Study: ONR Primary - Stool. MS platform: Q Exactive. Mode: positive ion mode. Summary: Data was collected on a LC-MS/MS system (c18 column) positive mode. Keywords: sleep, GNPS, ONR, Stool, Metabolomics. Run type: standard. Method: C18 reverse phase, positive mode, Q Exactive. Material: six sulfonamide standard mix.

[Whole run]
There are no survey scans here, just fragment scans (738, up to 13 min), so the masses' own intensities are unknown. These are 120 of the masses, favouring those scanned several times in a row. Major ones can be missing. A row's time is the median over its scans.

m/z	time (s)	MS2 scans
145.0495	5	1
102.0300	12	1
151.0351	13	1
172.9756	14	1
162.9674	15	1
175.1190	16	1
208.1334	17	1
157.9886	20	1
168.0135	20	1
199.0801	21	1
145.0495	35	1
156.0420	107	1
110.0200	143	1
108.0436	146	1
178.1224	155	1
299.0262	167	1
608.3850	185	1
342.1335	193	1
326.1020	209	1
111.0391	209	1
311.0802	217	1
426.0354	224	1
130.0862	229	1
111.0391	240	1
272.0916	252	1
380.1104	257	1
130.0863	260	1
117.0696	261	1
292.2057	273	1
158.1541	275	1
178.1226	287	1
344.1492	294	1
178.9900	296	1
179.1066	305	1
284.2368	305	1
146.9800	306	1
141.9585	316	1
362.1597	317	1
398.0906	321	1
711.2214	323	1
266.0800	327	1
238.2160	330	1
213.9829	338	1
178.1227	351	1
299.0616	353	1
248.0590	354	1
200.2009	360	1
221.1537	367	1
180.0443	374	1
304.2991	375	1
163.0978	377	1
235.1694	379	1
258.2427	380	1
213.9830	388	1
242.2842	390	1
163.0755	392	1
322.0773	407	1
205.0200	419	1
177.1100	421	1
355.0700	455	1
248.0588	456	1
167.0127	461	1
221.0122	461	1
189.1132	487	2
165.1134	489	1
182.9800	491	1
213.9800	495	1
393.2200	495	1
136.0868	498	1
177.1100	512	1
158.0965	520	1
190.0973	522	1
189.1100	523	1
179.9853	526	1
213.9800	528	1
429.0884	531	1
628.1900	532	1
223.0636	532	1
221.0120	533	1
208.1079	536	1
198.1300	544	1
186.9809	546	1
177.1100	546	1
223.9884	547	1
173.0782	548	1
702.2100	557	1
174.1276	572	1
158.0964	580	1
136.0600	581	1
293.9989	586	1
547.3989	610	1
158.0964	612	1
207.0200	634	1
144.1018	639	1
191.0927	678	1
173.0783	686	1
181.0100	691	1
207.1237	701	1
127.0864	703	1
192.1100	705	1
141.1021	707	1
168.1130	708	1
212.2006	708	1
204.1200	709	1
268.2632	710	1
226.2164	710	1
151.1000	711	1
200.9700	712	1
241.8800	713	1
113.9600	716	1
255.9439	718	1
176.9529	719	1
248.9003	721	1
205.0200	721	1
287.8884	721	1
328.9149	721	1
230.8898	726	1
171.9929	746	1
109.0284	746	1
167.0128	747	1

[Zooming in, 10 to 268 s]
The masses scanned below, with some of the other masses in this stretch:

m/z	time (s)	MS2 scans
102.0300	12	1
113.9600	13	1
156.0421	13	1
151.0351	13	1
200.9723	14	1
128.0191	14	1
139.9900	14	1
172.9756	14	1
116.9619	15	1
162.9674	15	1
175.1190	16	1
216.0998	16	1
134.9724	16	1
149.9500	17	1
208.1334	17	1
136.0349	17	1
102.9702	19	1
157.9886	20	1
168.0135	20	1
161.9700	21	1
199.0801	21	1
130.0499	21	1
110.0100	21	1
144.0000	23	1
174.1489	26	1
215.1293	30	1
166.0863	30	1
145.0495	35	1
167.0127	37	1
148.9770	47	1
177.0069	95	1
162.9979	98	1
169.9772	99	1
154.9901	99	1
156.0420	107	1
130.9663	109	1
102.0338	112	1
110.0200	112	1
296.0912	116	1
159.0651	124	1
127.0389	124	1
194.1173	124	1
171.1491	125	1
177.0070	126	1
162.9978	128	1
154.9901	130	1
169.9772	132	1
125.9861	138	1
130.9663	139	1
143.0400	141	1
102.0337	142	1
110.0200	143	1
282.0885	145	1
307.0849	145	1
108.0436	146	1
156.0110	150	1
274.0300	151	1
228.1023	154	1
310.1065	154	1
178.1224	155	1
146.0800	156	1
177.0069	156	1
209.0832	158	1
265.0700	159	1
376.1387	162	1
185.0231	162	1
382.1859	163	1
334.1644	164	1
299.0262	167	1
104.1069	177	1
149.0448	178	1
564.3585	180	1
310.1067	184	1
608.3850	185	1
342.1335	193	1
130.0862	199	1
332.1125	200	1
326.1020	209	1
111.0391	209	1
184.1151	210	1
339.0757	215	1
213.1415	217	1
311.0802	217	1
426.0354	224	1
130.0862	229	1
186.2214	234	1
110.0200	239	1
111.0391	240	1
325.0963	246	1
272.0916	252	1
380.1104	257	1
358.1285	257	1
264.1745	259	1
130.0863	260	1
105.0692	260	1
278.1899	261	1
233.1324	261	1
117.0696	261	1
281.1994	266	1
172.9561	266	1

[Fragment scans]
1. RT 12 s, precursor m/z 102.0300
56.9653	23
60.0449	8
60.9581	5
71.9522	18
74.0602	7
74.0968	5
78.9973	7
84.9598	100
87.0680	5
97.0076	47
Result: Unassigned.

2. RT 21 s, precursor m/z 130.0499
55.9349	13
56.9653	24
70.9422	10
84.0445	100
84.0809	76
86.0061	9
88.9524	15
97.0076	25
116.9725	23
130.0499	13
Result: Ion formula C5H8NO3+; adduct and structure open. Some main peaks are unassigned, so the spectrum may be mixed.

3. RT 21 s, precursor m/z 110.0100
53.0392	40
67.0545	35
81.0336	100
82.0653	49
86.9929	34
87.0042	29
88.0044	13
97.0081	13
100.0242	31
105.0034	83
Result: Not annotated.

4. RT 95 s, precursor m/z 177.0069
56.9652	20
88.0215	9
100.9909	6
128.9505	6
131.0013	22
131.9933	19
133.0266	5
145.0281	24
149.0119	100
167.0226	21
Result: Probably not a sample metabolite as such: calcium adduct ion, CaC4H9O5+. Confidence 0.97.

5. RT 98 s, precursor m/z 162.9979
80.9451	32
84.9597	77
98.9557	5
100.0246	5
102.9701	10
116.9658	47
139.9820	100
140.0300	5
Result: Likely inorganic or metal-containing ion. Confidence 0.80.

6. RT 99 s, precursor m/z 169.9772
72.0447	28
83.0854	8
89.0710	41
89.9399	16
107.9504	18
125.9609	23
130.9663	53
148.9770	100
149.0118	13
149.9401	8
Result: Likely inorganic or metal-containing ion. Confidence 0.80.

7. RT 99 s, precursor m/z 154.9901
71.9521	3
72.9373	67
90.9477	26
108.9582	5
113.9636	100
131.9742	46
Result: Likely inorganic or metal-containing ion. Confidence 0.80.

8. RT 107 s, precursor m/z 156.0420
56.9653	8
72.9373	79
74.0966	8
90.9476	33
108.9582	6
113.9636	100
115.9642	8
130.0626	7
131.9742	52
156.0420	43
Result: Ion formula probably C8H7NNaO+. Another ion of the same compound would help confirm this. Some main peaks are unassigned, so the spectrum may be mixed.

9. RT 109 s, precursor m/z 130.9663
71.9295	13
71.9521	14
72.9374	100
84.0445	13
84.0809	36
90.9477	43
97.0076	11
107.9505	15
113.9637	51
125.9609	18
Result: Likely inorganic or metal-containing ion. Confidence 0.80.

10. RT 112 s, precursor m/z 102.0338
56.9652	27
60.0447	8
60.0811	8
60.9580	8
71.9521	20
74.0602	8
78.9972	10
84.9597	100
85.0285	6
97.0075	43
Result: Unassigned.

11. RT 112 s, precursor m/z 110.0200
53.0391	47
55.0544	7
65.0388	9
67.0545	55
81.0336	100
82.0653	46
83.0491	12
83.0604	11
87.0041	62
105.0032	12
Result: Likely inorganic or metal-containing ion. This scan alone may not settle the call. Confidence 0.90.

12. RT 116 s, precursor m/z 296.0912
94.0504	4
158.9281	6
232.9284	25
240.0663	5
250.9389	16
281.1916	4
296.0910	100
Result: Likely inorganic or metal-containing ion. This scan alone may not settle the call. Confidence 0.78.

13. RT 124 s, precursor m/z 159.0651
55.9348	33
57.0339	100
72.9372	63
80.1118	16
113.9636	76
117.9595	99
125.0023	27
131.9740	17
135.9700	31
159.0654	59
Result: Ion formula probably C7H11O4+. This scan alone may not settle the call.

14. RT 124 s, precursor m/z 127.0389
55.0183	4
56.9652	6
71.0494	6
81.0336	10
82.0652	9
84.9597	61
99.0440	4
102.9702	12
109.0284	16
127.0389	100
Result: Ion formula C6H7O3+; adduct and structure open.

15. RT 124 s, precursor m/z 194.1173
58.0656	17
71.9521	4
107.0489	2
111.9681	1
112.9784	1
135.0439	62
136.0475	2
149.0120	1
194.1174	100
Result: Tentatively (4-carboxyphenyl)methyl-trimethylazanium, C[N+](C)(C)Cc1ccc(C(=O)O)cc1 or a related isomer (C11H16NO2, [M]+). Confidence 0.52.
Candidates for C11H16NO2 [M]+, with the chance of each:
(4-carboxyphenyl)methyl-trimethylazanium, C[N+](C)(C)Cc1ccc(C(=O)O)cc1 (0.50)
(3-carboxyphenyl)methyl-trimethylazanium, C[N+](C)(C)Cc1cccc(C(=O)O)c1 (0.06)
other (0.44)
Peaks:
194.1174 = C11H16NO2+ (precursor)
135.0439 = C8H7O2+
58.0656 = C3H8N+

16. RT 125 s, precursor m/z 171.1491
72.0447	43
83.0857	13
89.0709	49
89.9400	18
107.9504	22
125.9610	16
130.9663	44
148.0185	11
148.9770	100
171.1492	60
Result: Ion formula probably C9H19N2O+. Some main peaks are unassigned, so the spectrum may be mixed.

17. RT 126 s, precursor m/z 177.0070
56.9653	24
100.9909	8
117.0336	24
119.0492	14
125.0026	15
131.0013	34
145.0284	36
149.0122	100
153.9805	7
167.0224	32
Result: Probably not a sample metabolite as such: calcium adduct ion, CaC4H9O5+. Confidence 0.97.

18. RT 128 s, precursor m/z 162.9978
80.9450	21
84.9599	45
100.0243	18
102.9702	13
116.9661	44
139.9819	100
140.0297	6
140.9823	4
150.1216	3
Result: Likely inorganic or metal-containing ion. Confidence 0.80.

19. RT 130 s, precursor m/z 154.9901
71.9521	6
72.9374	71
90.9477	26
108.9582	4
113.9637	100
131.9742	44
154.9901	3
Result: Likely inorganic or metal-containing ion. Confidence 0.80.

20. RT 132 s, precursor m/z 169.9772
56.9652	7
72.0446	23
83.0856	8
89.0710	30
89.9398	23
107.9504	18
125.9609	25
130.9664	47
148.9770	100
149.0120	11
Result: Likely inorganic or metal-containing ion. Confidence 0.80.

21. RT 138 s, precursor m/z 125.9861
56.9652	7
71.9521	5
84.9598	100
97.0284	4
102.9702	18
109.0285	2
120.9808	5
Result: Probably not a sample metabolite as such: calcium adduct ion, CaC3H4NO2+. Confidence 0.65.

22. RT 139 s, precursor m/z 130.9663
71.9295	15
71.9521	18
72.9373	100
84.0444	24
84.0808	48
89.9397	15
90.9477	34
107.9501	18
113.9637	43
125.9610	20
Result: Likely inorganic or metal-containing ion. Confidence 0.80.

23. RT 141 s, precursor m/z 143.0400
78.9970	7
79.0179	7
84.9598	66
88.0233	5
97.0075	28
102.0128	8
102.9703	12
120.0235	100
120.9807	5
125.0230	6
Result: Not annotated.

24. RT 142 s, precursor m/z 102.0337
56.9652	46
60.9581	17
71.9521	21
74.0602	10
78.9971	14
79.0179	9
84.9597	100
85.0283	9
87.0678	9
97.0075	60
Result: Unassigned.

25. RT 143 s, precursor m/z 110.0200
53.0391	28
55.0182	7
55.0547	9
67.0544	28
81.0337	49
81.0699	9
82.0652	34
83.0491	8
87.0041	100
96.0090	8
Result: Likely inorganic or metal-containing ion. This scan alone may not settle the call. Confidence 0.89.

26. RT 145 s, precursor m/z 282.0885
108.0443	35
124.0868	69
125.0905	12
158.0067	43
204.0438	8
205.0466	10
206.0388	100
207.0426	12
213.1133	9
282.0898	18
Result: Fragments with one fitting formula: 124.0868 C6H10N3+, 108.0443 C6H6NO+.

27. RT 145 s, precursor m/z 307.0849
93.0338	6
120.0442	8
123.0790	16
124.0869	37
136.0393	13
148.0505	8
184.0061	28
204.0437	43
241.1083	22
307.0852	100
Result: [M+H]+ of C13H14N4O3S, probably Cc1cc(C)nc(NS(=O)(=O)c2ccc(NC=O)cc2)n1. Confidence 0.73. Class: Benzene and substituted derivatives.
Candidates for C13H14N4O3S [M+H]+, with the chance of each:
Cc1cc(C)nc(NS(=O)(=O)c2ccc(NC=O)cc2)n1 (0.73)
other (0.27)
Peaks:
307.0852 = C13H15N4O3S+ (precursor)
241.1083 = C13H13N4O+
204.0437 = C6H10N3O3S+
184.0061 = C7H6NO3S+ from *S(=O)(=O)c1ccc(NC=O)cc1
148.0505 = C7H6N3O+
136.0393 = C7H6NO2+
124.0869 = C6H10N3+ from *Nc1nc(C)cc(C)n1
123.0790 = C6H9N3+•
120.0442 = C7H6NO+ from *c1ccc(NC=O)cc1
93.0338 = C6H5O+

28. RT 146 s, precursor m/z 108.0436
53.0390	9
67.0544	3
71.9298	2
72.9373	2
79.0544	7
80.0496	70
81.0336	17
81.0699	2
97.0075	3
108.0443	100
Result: Mass differences fit HCN to 81.0336, CO to 80.0496. Fragments with one fitting formula: 81.0336 C5H5O+, 80.0496 C5H6N+, 53.0390 C4H5+.

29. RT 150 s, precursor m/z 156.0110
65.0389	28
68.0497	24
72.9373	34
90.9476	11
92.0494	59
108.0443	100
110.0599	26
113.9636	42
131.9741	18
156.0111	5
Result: Ion C6H6NO2S+, likely [M+H]+ of C6H5NO2S; structure open. Confidence 0.85.
Peaks:
156.0111 = C6H6NO2S+ (precursor)
113.9636 = C3NO2S+
108.0443 = C6H6NO+
92.0494 = C6H6N+
68.0497 = C4H6N+
65.0389 = C5H5+

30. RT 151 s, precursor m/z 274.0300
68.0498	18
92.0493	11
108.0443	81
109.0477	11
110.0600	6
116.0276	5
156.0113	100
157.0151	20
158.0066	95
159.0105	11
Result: Fragments with one fitting formula: 68.0498 C4H6N+.

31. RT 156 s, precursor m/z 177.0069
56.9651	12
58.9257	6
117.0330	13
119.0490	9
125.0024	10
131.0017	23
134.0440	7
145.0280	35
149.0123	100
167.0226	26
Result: Likely metal adduct ion. Confidence 0.87.

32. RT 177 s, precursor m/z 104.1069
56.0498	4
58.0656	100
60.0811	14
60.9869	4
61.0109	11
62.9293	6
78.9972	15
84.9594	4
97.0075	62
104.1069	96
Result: Tentatively Choline, C[N+](C)(C)CCO or a related isomer (C5H14NO, [M]+). Confidence 0.67. Class: Organonitrogen compounds.
Candidates for C5H14NO [M]+, with the chance of each:
Choline, C[N+](C)(C)CCO (0.45)
other (0.55)
Peaks:
104.1069 = C5H14NO+ (precursor)
60.0811 = C3H10N+
58.0656 = C3H8N+
56.0498 = C3H6N+

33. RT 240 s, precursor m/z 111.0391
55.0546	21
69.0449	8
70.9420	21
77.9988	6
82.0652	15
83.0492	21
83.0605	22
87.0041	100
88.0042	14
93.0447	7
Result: Not annotated.

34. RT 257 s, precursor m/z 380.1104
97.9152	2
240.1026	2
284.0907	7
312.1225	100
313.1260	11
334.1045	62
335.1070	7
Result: Ion formula probably C19H19NNaO6+. Another ion of the same compound would help confirm this. Confidence 0.87.
Peaks:
334.1045 = C18H17NNaO4+
312.1225 = C18H18NO4+
284.0907 = C16H14NO4+

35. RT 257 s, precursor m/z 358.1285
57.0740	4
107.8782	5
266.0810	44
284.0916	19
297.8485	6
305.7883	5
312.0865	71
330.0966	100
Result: Ion C19H20NO6+, likely [M+H]+ of C19H19NO6; structure open. Confidence 0.86.
Candidates for C19H19NO6 [M+H]+, with the chance of each:
CCOC(=O)c1cn2c(cc1=O)-c1cc3c(cc1CC2)OCC(O)CO3 (0.10)
other (0.90)
Peaks:
330.0966 = C17H16NO6+
312.0865 = C17H14NO5+
284.0916 = C16H14NO4+
266.0810 = C16H12NO3+

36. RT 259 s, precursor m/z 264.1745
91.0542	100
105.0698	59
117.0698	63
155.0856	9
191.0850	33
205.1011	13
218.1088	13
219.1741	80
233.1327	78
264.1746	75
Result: Ion formula C19H22N+; adduct and structure open. Confidence 1.00. Class: Dibenzocycloheptenes.
Peaks:
264.1746 = C19H22N+ (precursor)
233.1327 = C18H17+
218.1088 = C17H14+•
205.1011 = C16H13+
191.0850 = C15H11+
155.0856 = C12H11+
117.0698 = C9H9+
105.0698 = C8H9+
91.0542 = C7H7+

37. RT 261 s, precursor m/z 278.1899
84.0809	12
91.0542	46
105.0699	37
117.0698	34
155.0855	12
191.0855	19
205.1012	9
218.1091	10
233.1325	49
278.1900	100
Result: [M+H]+, C20H23N, c12ccccc1CCc1ccccc1C2=CCCN(C)C, Amitriptyline [level 2]. Compound class: Dibenzocycloheptenes.
Peaks:
278.1900 = C20H24N+ (precursor)
233.1325 = C18H17+
218.1091 = C17H14+•
205.1012 = C16H13+ from *C=C1c2ccccc2CCc2ccccc21
191.0855 = C15H11+
155.0855 = C12H11+
117.0698 = C9H9+
105.0699 = C8H9+
91.0542 = C7H7+ benzyl/tropylium
84.0809 = C5H10N+

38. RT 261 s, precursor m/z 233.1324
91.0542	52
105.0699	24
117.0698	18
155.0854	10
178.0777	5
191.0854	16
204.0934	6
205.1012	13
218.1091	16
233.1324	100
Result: Ion formula C18H17+; adduct and structure open. Confidence 1.00.
Peaks:
233.1324 = C18H17+ (precursor)
218.1091 = C17H14+•
205.1012 = C16H13+
204.0934 = C16H12+•
191.0854 = C15H11+
155.0854 = C12H11+
117.0698 = C9H9+
105.0699 = C8H9+
91.0542 = C7H7+

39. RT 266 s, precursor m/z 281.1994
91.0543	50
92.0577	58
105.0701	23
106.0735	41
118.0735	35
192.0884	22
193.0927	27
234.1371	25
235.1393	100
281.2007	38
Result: Fragments with one fitting formula: 105.0701 C8H9+, 91.0543 C7H7+. Possible markers: 91.0543 (benzyl or tropylium).

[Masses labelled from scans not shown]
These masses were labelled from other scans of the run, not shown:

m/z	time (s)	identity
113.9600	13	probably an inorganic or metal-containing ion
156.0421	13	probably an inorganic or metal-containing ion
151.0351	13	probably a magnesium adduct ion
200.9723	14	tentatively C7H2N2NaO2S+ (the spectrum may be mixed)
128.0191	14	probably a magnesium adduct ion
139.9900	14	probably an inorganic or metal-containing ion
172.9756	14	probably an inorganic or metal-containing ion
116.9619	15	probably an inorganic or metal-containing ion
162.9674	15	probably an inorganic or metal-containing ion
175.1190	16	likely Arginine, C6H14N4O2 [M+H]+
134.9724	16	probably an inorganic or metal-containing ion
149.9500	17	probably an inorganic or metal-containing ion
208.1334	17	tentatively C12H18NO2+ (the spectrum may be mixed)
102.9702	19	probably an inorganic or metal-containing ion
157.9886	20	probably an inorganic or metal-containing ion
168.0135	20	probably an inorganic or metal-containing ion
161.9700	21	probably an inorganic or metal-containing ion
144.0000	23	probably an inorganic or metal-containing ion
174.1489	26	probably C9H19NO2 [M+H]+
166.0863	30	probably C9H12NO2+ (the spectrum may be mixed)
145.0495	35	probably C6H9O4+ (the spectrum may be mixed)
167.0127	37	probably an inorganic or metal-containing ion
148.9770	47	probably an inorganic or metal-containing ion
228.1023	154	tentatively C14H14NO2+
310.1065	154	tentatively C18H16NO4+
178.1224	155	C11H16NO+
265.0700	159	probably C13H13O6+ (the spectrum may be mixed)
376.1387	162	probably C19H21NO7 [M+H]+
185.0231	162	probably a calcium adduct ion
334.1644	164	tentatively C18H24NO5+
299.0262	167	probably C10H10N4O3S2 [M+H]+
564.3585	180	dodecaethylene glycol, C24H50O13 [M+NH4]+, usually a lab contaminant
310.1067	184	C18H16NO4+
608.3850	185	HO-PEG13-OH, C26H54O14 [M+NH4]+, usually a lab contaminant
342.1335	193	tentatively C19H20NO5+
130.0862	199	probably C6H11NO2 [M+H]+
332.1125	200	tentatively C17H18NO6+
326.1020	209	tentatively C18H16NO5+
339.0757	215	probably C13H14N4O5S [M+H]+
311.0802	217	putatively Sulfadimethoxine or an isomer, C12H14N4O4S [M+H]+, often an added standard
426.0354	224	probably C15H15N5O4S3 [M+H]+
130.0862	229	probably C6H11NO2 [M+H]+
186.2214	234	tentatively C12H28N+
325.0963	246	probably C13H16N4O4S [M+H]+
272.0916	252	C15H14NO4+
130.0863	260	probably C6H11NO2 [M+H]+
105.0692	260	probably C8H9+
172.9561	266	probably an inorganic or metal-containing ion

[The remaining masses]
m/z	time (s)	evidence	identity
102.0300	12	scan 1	unknown
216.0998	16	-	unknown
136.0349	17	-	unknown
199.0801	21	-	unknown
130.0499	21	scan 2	probably C5H8NO3+ (the spectrum may be mixed)
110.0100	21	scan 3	unknown
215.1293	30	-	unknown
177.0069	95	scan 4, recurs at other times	probably a calcium adduct ion (perhaps background, or a peak's tail)
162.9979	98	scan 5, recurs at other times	probably an inorganic or metal-containing ion (perhaps background, or a peak's tail)
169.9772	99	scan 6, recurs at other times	probably an inorganic or metal-containing ion (perhaps background, or a peak's tail)
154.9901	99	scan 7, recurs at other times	probably an inorganic or metal-containing ion (perhaps background, or a peak's tail)
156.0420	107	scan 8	tentatively C8H7NNaO+ (the spectrum may be mixed)
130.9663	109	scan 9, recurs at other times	probably an inorganic or metal-containing ion (perhaps background, or a peak's tail)
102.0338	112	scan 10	unknown
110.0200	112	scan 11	probably an inorganic or metal-containing ion
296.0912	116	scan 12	probably an inorganic or metal-containing ion
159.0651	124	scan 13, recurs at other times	tentatively C7H11O4+ (perhaps background, or a peak's tail)
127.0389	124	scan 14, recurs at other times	probably C6H7O3+ (perhaps background, or a peak's tail)
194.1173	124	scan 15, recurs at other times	tentatively (4-carboxyphenyl)methyl-trimethylazanium or an isomer, C11H16NO2 [M]+, usually a lab contaminant (perhaps background, or a peak's tail)
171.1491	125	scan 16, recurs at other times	tentatively C9H19N2O+ (the spectrum may be mixed) (perhaps background, or a peak's tail)
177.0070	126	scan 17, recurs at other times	probably a calcium adduct ion (perhaps background, or a peak's tail)
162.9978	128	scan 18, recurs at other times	probably an inorganic or metal-containing ion (perhaps background, or a peak's tail)
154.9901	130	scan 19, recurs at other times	probably an inorganic or metal-containing ion (perhaps background, or a peak's tail)
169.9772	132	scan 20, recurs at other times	probably an inorganic or metal-containing ion (perhaps background, or a peak's tail)
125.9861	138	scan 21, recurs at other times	probably a calcium adduct ion (perhaps background, or a peak's tail)
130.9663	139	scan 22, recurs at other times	probably an inorganic or metal-containing ion (perhaps background, or a peak's tail)
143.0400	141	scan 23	unknown
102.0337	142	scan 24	unknown
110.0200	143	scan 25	probably an inorganic or metal-containing ion
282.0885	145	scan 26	unknown
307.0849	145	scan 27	likely Cc1cc(C)nc(NS(=O)(=O)c2ccc(NC=O)cc2)n1, C13H14N4O3S [M+H]+
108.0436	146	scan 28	unknown
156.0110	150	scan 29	probably C6H5NO2S [M+H]+
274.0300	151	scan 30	unknown
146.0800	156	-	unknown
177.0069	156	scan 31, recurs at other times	probably a metal adduct ion (perhaps background, or a peak's tail)
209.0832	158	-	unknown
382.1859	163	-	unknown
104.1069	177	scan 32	tentatively Choline or an isomer, C5H14NO [M]+
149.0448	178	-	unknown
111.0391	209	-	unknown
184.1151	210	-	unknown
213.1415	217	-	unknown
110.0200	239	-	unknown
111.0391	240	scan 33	unknown
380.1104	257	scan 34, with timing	probably [M+Na]+ of the molecule that gives 358.1285 (C19H19NO6)
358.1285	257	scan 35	probably C19H19NO6 [M+H]+
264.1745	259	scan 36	C19H22N+
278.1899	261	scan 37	putatively Amitriptyline, C20H23N [M+H]+
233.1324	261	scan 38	C18H17+
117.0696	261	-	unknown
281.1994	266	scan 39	unknown

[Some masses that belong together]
- At 257 s, 2 masses probably come from one molecule, C19H19NO6: 358.1285 [M+H]+ and 380.1104 [M+Na]+.